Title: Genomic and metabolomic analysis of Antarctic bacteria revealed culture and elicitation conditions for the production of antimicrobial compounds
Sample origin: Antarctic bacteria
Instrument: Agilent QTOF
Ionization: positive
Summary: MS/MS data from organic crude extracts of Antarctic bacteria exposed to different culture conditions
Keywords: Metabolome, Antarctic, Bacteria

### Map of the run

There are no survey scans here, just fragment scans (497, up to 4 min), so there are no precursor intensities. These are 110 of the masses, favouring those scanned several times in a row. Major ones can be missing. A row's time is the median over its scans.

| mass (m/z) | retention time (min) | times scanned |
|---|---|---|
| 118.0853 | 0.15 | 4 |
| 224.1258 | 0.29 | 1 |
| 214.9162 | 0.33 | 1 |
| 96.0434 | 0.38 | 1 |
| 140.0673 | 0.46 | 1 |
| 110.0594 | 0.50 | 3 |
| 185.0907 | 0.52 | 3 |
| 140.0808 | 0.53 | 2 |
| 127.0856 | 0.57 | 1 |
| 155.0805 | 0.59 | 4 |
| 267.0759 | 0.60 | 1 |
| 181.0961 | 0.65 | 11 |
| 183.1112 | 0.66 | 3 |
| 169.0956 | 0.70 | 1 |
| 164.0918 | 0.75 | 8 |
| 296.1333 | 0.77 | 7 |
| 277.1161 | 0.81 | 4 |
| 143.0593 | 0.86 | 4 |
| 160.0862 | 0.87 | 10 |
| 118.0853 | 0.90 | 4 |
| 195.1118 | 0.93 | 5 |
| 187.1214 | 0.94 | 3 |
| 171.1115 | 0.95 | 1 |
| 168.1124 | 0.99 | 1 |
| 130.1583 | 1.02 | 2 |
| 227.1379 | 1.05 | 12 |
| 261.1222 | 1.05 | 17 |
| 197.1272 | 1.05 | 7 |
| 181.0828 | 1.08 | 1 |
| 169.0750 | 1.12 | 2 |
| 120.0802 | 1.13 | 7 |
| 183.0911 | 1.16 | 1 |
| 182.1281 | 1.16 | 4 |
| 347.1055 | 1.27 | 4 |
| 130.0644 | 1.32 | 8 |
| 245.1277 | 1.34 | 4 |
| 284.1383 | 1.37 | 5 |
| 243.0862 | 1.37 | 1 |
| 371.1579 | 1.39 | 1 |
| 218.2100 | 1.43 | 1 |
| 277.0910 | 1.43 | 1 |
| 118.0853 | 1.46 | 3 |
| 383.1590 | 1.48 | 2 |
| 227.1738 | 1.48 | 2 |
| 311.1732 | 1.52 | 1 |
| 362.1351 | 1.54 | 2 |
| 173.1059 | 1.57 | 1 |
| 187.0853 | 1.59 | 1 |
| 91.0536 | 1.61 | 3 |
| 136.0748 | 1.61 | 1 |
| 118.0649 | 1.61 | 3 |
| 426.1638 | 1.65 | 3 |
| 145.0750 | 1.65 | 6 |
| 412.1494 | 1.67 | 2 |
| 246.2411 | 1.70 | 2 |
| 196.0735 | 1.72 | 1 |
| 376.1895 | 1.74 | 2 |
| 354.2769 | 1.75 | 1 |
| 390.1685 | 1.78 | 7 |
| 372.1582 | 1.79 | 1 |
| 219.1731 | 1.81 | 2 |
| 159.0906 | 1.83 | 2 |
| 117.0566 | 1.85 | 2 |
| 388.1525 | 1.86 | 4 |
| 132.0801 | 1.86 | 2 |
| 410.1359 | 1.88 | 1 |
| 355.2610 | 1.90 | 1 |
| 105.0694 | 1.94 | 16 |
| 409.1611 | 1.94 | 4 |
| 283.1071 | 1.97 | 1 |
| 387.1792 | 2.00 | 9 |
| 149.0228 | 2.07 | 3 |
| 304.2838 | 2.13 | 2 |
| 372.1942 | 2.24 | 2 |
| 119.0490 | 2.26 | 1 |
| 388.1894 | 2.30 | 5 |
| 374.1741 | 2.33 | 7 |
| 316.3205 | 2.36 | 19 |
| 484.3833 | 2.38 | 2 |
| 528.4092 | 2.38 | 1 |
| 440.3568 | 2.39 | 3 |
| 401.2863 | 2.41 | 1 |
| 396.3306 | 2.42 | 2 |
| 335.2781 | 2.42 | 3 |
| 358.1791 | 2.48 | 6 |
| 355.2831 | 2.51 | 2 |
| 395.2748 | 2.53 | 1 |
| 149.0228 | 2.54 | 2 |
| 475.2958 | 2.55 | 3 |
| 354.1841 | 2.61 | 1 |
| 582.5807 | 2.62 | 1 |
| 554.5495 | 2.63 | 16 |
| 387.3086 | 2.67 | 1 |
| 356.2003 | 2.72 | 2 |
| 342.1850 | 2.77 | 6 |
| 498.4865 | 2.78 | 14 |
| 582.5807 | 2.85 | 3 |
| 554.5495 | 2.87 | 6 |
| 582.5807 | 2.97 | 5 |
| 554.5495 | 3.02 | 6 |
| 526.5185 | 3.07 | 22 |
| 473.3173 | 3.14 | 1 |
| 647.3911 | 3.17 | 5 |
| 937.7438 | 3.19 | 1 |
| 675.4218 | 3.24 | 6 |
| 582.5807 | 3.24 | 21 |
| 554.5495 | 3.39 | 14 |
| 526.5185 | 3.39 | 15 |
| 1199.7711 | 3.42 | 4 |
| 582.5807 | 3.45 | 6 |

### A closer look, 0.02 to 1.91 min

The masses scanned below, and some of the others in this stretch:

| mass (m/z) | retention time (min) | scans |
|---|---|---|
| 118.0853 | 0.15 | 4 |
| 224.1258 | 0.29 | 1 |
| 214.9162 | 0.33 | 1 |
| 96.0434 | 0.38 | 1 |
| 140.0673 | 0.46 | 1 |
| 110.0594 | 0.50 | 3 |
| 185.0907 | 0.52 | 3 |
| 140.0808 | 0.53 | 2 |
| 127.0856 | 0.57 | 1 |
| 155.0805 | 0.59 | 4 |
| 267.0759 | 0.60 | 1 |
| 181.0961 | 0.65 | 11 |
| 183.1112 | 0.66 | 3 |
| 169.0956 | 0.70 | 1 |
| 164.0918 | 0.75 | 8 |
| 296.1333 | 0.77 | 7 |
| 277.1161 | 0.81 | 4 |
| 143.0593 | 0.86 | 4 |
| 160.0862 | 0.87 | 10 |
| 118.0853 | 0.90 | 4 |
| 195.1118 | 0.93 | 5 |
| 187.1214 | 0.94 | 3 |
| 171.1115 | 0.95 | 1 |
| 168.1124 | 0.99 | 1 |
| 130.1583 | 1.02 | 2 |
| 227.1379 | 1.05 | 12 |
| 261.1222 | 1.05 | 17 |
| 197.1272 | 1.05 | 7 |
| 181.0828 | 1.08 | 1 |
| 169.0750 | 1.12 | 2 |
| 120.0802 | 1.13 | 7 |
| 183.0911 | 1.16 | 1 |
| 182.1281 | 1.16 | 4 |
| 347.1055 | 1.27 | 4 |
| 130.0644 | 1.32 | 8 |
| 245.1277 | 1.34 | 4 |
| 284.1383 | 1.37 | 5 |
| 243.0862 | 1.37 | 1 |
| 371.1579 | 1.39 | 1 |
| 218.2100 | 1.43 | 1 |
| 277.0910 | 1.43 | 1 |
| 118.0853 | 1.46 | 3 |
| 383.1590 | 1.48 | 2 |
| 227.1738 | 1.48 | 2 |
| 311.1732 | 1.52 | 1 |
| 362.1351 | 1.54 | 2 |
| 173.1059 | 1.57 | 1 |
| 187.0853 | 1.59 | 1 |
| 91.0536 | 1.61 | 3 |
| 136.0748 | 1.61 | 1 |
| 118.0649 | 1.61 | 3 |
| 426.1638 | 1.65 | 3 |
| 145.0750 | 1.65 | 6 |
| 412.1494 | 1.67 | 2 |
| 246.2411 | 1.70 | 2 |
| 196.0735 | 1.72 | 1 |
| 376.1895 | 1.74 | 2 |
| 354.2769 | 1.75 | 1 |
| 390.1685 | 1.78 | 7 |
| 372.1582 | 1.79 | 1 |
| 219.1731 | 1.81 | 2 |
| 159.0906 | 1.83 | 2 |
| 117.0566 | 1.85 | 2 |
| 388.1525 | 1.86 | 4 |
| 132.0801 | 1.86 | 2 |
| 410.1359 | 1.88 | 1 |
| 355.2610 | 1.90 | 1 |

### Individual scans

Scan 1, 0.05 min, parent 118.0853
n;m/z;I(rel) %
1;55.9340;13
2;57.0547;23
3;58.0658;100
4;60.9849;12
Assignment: Ion formula probably C5H12NO2+.
Annotated peaks:
58.0658: C3H8N+

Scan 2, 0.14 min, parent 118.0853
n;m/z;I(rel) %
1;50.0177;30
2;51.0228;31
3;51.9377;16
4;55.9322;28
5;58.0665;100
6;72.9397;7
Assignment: Ion formula C5H12NO2+; adduct and structure open. This scan alone may not settle the call.
Annotated peaks:
51.0228: C4H3+
58.0665: C3H8N+

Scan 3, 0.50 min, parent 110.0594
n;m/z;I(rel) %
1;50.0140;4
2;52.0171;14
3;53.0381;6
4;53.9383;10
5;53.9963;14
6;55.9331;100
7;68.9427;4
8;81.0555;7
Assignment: Ion formula probably C6H8NO+. Much of the strong signal is not assigned to this ion.

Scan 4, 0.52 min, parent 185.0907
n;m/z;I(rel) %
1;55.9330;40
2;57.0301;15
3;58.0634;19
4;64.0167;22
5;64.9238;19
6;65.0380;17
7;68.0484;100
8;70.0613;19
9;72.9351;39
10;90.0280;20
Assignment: Likely formula C8H12N2O3 ([M+H]+, ion C8H13N2O3+). This scan alone may not settle the call.
Annotated peaks:
58.0634: C3H8N+
64.0167: C4H2N+
65.0380: C5H5+
68.0484: C4H6N+

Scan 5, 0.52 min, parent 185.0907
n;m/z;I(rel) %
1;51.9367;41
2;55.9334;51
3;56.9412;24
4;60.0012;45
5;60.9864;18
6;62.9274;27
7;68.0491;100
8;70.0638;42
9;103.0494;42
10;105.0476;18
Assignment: Ion formula probably C8H13N2O3+. This scan alone may not settle the call. Much of the strong signal is not assigned to this ion.

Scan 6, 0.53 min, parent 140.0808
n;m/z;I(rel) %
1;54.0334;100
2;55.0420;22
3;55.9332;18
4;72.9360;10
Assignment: Likely formula C6H9N3O ([M+H]+, ion C6H10N3O+).
Possible structures for C6H9N3O [M+H]+ (probability):
N#CCCNCC(O)C#N (in silico), p=7%
2-(2-azidoethyl)cyclobutan-1-one, [N-]=[N+]=NCCC1CCC1=O, p=4%
not listed, p=89%
Annotated peaks:
54.0334: C3H4N+

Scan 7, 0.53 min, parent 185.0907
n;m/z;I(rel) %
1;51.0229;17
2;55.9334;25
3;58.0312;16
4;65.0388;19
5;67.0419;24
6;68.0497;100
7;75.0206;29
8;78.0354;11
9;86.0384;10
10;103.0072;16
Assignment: Likely formula C8H12N2O3 ([M+H]+, ion C8H13N2O3+). This scan alone may not settle the call.
Annotated peaks:
51.0229: C4H3+
65.0388: C5H5+
68.0497: C4H6N+

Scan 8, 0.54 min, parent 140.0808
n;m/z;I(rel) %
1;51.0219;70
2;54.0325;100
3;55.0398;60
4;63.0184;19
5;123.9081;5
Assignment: Likely formula C6H9N3O ([M+H]+, ion C6H10N3O+).
Possible structures for C6H9N3O [M+H]+ (probability):
CNN=Cc1ccc(N)o1 (in silico), p=7%
N-methoxy-1-(5-methyl-1H-imidazol-4-yl)methanimine, CON=Cc1nc[nH]c1C, p=5%
not listed, p=88%
Annotated peaks:
51.0219: C4H3+
54.0325: C3H4N+

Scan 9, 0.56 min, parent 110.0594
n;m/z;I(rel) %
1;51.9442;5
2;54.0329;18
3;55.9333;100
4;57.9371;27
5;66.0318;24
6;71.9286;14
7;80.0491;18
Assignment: Likely formula C6H7NO ([M+H]+, ion C6H8NO+). Much of the strong signal is not assigned to this ion.

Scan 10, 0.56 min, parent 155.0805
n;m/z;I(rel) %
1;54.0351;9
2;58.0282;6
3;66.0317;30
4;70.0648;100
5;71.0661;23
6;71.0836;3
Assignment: Likely formula C7H10N2O2 ([M+H]+, ion C7H11N2O2+).
Possible structures for C7H10N2O2 [M+H]+ (probability):
Cyclo-prolylglycine, O=C1NCC(=O)N2CCCC12, p=20%
cyanomethyl pyrrolidine-2-carboxylate, N#CCOC(=O)C1CCCN1, p=5%
not listed, p=75%
Annotated peaks:
54.0351: C3H4N+
58.0282: C2H4NO+
70.0648: C4H8N+

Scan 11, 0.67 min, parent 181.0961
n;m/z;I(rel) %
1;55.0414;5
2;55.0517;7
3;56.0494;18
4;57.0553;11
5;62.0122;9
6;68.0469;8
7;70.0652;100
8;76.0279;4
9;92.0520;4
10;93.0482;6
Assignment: Ion formula C9H13N2O2+; adduct and structure open.
Annotated peaks:
56.0494: C3H6N+
70.0652: C4H8N+

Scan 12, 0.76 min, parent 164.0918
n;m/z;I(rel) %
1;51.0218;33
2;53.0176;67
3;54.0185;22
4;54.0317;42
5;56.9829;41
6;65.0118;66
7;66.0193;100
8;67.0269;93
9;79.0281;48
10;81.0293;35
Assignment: Likely formula C7H9N5 ([M+H]+, ion C7H10N5+). Much of the strong signal is not assigned to this ion.

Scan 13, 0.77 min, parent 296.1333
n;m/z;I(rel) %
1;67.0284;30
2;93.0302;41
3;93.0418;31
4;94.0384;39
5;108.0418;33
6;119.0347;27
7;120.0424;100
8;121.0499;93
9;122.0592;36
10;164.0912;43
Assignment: [M+H]+ of C12H17N5O4, probably N6,N6-Dimethyladenosine, CN(C)c1ncnc2c1ncn2C1OC(CO)C(O)C1O. This scan alone may not settle the call.
Possible structures for C12H17N5O4 [M+H]+ (probability):
N6,N6-Dimethyladenosine, CN(C)c1ncnc2c1ncn2C1OC(CO)C(O)C1O, p=71%
CN(C)c1ncnc2c1cnn2C1OC(CO)C(O)C1O, p=4%
not listed, p=25%
Annotated peaks:
67.0284: C3H3N2+
94.0384: C4H4N3+
122.0592: C7H8NO+

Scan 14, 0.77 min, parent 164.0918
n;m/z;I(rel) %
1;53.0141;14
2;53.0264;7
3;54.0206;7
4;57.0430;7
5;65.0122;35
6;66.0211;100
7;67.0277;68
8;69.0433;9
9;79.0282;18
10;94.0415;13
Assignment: [M+H]+ of C7H9N5, probably 6-dimethylaminopurine, CN(C)c1ncnc2nc[nH]c12.
Possible structures for C7H9N5 [M+H]+ (probability):
6-dimethylaminopurine, CN(C)c1ncnc2nc[nH]c12, p=86%
not listed, p=14%
Annotated peaks:
53.0141: C2HN2+
57.0430: C2H5N2+
65.0122: C3HN2+
67.0277: C3H3N2+
69.0433: C3H5N2+
79.0282: C4H3N2+

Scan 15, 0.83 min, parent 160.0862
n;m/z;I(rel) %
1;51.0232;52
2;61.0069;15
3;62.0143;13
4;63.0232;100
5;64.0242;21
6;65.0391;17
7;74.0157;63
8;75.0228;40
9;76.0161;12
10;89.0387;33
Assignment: Likely formula C9H9N3 ([M+H]+, ion C9H10N3+).
Annotated peaks:
51.0232: C4H3+
63.0232: C5H3+
65.0391: C5H5+
89.0387: C7H5+

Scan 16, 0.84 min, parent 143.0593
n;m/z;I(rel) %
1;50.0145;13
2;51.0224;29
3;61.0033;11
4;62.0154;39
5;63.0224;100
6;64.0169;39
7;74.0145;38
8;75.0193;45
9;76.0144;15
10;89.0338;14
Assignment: Ion formula C9H7N2+; adduct and structure open. This ion alone may not settle the call.
Annotated peaks:
51.0224: C4H3+
63.0224: C5H3+
64.0169: C4H2N+

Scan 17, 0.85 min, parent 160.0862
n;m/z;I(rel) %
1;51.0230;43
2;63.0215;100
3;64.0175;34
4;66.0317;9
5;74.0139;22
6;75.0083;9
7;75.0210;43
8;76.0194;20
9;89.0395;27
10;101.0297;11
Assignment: Likely formula C9H9N3 ([M+H]+, ion C9H10N3+).
Annotated peaks:
51.0230: C4H3+
63.0215: C5H3+
64.0175: C4H2N+
89.0395: C7H5+

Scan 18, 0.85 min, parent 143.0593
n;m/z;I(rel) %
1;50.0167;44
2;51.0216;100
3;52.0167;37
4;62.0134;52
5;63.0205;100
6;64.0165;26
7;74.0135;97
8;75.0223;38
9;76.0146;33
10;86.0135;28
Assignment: Ion formula C9H7N2+; adduct and structure open. This ion alone may not settle the call.
Annotated peaks:
51.0216: C4H3+
52.0167: C3H2N+
64.0165: C4H2N+

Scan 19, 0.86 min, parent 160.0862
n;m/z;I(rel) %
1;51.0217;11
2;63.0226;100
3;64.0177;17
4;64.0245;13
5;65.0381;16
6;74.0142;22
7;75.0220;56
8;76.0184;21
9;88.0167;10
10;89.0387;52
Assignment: Likely formula C9H9N3 ([M+H]+, ion C9H10N3+).
Annotated peaks:
51.0217: C4H3+
63.0226: C5H3+
64.0177: C4H2N+
65.0381: C5H5+
89.0387: C7H5+

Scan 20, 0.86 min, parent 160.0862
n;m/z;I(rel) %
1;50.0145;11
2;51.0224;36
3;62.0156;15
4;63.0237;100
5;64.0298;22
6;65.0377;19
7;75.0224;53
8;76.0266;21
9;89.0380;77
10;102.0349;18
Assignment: Likely formula C9H9N3 ([M+H]+, ion C9H10N3+).
Annotated peaks:
51.0224: C4H3+
63.0237: C5H3+
65.0377: C5H5+
89.0380: C7H5+
102.0349: C7H4N+

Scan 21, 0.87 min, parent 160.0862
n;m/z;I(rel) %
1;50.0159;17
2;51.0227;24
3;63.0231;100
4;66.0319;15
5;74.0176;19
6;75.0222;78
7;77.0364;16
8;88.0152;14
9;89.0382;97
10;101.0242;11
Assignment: Likely formula C9H9N3 ([M+H]+, ion C9H10N3+).
Annotated peaks:
51.0227: C4H3+
63.0231: C5H3+
89.0382: C7H5+

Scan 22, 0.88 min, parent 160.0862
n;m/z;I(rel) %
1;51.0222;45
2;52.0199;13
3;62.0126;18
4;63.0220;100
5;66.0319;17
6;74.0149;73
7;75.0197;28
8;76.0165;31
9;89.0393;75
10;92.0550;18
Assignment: Likely formula C9H9N3 ([M+H]+, ion C9H10N3+).
Annotated peaks:
51.0222: C4H3+
63.0220: C5H3+
89.0393: C7H5+

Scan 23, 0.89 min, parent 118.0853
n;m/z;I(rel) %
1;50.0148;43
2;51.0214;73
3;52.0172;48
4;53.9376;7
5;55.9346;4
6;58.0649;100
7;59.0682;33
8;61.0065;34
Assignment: Ion formula C5H12NO2+; adduct and structure open.
Annotated peaks:
51.0214: C4H3+
52.0172: C3H2N+
58.0649: C3H8N+

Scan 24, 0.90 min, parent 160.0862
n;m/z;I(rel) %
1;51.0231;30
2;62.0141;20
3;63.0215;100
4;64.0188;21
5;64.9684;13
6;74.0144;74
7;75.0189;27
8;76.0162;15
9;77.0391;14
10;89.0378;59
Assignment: Likely formula C9H9N3 ([M+H]+, ion C9H10N3+).
Annotated peaks:
51.0231: C4H3+
63.0215: C5H3+
64.0188: C4H2N+
77.0391: C6H5+
89.0378: C7H5+

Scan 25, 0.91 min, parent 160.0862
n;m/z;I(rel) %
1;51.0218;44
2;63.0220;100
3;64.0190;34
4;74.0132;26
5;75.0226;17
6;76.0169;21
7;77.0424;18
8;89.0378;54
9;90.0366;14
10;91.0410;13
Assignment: Likely formula C9H9N3 ([M+H]+, ion C9H10N3+).
Annotated peaks:
51.0218: C4H3+
63.0220: C5H3+
64.0190: C4H2N+
89.0378: C7H5+

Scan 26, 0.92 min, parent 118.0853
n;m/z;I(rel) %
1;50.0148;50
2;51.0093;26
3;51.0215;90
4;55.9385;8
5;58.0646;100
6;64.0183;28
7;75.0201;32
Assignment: Ion formula C5H12NO2+; adduct and structure open.
Annotated peaks:
51.0215: C4H3+
58.0646: C3H8N+

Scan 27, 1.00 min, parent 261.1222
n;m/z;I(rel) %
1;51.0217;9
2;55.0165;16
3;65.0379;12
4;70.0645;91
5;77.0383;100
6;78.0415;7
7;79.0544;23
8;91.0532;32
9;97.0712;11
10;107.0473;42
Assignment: cyclo(tyrosyl-prolyl), O=C1NC(Cc2ccc(O)cc2)C(=O)N2CCCC12 or a close isomer (C14H16N2O3, [M+H]+).
Annotated peaks:
51.0217: C4H3+
55.0165: C3H3O+
65.0379: C5H5+
70.0645: C4H8N+
77.0383: C6H5+
79.0544: C6H7+
91.0532: C7H7+
107.0473: C7H7O+

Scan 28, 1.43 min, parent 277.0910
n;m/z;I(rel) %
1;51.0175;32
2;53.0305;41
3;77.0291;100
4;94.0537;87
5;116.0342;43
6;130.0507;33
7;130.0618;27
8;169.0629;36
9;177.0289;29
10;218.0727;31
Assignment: Unassigned.

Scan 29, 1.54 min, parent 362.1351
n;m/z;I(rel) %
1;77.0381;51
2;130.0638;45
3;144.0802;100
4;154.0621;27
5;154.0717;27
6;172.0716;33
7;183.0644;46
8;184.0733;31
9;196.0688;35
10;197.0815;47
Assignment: Ranked ion formulas (unconfirmed): C13H26NNaO7P+, score 0.10.

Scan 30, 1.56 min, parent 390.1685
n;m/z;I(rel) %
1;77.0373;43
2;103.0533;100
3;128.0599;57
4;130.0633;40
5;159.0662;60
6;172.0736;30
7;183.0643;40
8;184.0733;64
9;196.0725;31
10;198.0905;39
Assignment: Unassigned.

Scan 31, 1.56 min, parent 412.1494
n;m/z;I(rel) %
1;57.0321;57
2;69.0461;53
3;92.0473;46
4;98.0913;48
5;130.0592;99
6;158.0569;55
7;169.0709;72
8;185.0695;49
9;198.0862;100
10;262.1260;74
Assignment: Small ions: 69.0461 C3H5N2+, 57.0321 C3H5O+.

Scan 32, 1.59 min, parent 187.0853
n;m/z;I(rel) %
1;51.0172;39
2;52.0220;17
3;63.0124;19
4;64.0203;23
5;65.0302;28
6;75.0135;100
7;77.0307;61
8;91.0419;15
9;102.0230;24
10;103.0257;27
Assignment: Ion formula probably C11H11N2O+. This ion alone may not settle the call. Much of the strong signal is not assigned to this ion.

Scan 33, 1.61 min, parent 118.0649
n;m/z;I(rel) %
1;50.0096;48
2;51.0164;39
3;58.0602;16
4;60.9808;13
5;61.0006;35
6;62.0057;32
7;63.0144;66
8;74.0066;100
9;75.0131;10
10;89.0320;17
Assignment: Ion formula probably C8H8N+. Much of the strong signal is not assigned to this ion.

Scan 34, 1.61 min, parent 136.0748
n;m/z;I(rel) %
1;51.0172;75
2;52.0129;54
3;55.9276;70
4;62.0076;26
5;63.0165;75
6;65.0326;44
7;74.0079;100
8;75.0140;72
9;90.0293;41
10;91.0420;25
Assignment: Ion formula C8H10NO+; adduct and structure open. This scan alone may not settle the call. Much of the strong signal is not assigned to this ion.

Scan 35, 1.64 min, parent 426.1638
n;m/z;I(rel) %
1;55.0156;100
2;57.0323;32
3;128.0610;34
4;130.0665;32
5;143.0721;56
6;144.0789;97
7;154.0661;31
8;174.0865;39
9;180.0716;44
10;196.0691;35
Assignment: Small ions: 57.0323 C3H5O+.

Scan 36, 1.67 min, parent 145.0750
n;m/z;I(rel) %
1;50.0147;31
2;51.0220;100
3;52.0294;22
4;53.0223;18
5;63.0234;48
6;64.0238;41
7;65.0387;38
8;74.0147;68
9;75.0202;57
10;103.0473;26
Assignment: Likely formula C9H8N2 ([M+H]+, ion C9H9N2+).
Annotated peaks:
51.0220: C4H3+
63.0234: C5H3+
65.0387: C5H5+

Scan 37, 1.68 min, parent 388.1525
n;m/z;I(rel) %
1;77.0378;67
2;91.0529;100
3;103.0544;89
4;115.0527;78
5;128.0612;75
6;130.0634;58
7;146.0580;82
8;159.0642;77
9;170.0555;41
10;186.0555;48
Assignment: Ranked ion formulas (unconfirmed): C24H22NO4+, score 0.68. Under C24H22NO4+: peaks explained: 186.0555 C11H8NO2+, 159.0642 C7H11O4+, 146.0580 C9H8NO+, 130.0634 C9H8N+, 115.0527 C9H7+, 103.0544 C8H7+, 91.0529 C7H7+, 77.0378 C6H5+.

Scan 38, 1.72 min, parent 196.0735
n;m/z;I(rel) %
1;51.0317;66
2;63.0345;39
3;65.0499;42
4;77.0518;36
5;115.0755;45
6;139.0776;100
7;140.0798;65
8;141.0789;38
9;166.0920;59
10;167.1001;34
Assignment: No annotation.

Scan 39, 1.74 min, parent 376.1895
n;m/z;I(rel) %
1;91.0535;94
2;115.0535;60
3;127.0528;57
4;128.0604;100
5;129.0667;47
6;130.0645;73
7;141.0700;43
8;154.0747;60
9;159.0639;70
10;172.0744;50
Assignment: Small ions: 141.0700 C11H9+.

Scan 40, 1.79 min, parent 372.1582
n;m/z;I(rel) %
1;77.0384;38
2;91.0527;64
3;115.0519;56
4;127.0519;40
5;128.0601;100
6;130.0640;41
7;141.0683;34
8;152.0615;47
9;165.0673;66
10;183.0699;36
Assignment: Unknown.

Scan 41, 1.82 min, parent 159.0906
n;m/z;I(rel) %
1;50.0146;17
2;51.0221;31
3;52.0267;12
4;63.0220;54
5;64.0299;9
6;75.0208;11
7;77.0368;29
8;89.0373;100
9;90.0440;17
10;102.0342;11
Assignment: Ion formula C10H11N2+; adduct and structure open.
Annotated peaks:
51.0221: C4H3+
63.0220: C5H3+
77.0368: C6H5+
89.0373: C7H5+
102.0342: C7H4N+

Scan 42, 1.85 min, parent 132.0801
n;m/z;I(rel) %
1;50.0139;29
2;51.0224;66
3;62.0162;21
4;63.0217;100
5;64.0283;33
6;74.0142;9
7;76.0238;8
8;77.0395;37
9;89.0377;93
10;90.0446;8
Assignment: Ion formula C9H10N+; adduct and structure open.
Annotated peaks:
51.0224: C4H3+
63.0217: C5H3+
77.0395: C6H5+
89.0377: C7H5+

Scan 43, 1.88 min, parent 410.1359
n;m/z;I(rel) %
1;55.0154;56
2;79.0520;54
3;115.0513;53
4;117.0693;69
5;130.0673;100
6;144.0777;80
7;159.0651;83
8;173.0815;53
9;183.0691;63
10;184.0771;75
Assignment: Ranked ion formulas (unconfirmed): C18H24N3O6S+, score 0.18.

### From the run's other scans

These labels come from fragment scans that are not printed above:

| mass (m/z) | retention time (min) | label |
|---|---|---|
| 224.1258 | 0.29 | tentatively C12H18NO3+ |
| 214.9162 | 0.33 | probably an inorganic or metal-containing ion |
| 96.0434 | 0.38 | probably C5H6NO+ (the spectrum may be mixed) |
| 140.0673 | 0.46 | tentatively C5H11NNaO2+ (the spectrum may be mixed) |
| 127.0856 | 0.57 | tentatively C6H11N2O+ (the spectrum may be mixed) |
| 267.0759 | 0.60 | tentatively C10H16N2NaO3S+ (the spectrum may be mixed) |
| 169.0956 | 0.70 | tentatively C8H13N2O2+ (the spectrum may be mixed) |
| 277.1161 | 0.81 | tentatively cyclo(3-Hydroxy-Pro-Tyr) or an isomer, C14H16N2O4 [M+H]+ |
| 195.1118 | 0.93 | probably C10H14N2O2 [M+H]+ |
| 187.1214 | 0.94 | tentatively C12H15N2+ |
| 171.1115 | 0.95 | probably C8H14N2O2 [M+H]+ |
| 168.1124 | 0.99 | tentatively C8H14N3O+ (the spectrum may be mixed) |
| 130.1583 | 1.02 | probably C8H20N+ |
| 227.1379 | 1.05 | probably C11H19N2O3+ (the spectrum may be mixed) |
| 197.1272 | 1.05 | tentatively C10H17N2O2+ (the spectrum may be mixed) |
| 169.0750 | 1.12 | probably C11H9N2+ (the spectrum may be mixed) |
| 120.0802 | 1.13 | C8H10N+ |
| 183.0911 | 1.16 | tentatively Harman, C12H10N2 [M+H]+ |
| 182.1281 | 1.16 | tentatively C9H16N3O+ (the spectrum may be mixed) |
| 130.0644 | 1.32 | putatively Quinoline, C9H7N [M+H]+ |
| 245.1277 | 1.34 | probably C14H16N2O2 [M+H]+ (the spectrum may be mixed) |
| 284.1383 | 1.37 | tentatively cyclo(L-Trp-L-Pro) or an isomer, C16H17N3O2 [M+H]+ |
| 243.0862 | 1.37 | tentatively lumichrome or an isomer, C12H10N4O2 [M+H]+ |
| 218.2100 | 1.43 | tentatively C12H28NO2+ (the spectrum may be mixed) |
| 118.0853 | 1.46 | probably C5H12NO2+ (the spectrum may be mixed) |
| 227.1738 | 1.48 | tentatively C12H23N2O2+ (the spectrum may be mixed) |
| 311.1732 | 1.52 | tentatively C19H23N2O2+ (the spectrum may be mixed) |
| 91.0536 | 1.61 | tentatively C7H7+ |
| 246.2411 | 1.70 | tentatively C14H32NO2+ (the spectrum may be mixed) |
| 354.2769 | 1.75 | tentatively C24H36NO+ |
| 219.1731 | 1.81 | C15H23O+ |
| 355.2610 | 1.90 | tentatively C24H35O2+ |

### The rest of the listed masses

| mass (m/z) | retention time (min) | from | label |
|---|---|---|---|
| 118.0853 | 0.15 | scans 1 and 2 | tentatively C5H12NO2+ |
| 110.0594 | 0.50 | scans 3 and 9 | probably C6H7NO [M+H]+ (the spectrum may be mixed) |
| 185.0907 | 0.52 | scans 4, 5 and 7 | probably C8H12N2O3 [M+H]+ |
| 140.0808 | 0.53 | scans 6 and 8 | probably C6H9N3O [M+H]+ |
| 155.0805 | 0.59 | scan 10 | probably C7H10N2O2 [M+H]+ |
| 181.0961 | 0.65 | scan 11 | C9H13N2O2+ |
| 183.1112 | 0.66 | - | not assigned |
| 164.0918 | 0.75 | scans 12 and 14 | likely 6-dimethylaminopurine, C7H9N5 [M+H]+ |
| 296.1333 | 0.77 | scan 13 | likely N6,N6-Dimethyladenosine, C12H17N5O4 [M+H]+ |
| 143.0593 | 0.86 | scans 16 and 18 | probably C9H7N2+ |
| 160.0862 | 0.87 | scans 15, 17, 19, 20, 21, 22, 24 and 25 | probably C9H9N3 [M+H]+ |
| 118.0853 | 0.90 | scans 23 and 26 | C5H12NO2+ |
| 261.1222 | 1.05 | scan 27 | cyclo(tyrosyl-prolyl) or an isomer, C14H16N2O3 [M+H]+ |
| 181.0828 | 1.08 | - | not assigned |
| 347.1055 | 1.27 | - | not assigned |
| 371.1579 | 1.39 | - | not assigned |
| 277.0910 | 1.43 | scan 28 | not assigned |
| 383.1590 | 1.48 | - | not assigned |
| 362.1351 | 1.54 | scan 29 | not assigned |
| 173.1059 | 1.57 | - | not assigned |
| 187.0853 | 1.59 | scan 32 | tentatively C11H11N2O+ (the spectrum may be mixed) |
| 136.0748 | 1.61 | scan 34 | probably C8H10NO+ (the spectrum may be mixed) |
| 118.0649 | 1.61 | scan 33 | tentatively C8H8N+ (the spectrum may be mixed) |
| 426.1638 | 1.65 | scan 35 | not assigned |
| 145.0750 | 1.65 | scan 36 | probably C9H8N2 [M+H]+ |
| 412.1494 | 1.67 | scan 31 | not assigned |
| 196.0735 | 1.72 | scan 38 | not assigned |
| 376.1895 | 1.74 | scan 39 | not assigned |
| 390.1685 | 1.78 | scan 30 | not assigned |
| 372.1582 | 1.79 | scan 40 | not assigned |
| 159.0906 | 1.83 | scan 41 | C10H11N2+ |
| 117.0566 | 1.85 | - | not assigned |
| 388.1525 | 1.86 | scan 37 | not assigned |
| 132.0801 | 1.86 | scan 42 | C9H10N+ |
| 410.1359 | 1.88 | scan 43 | not assigned |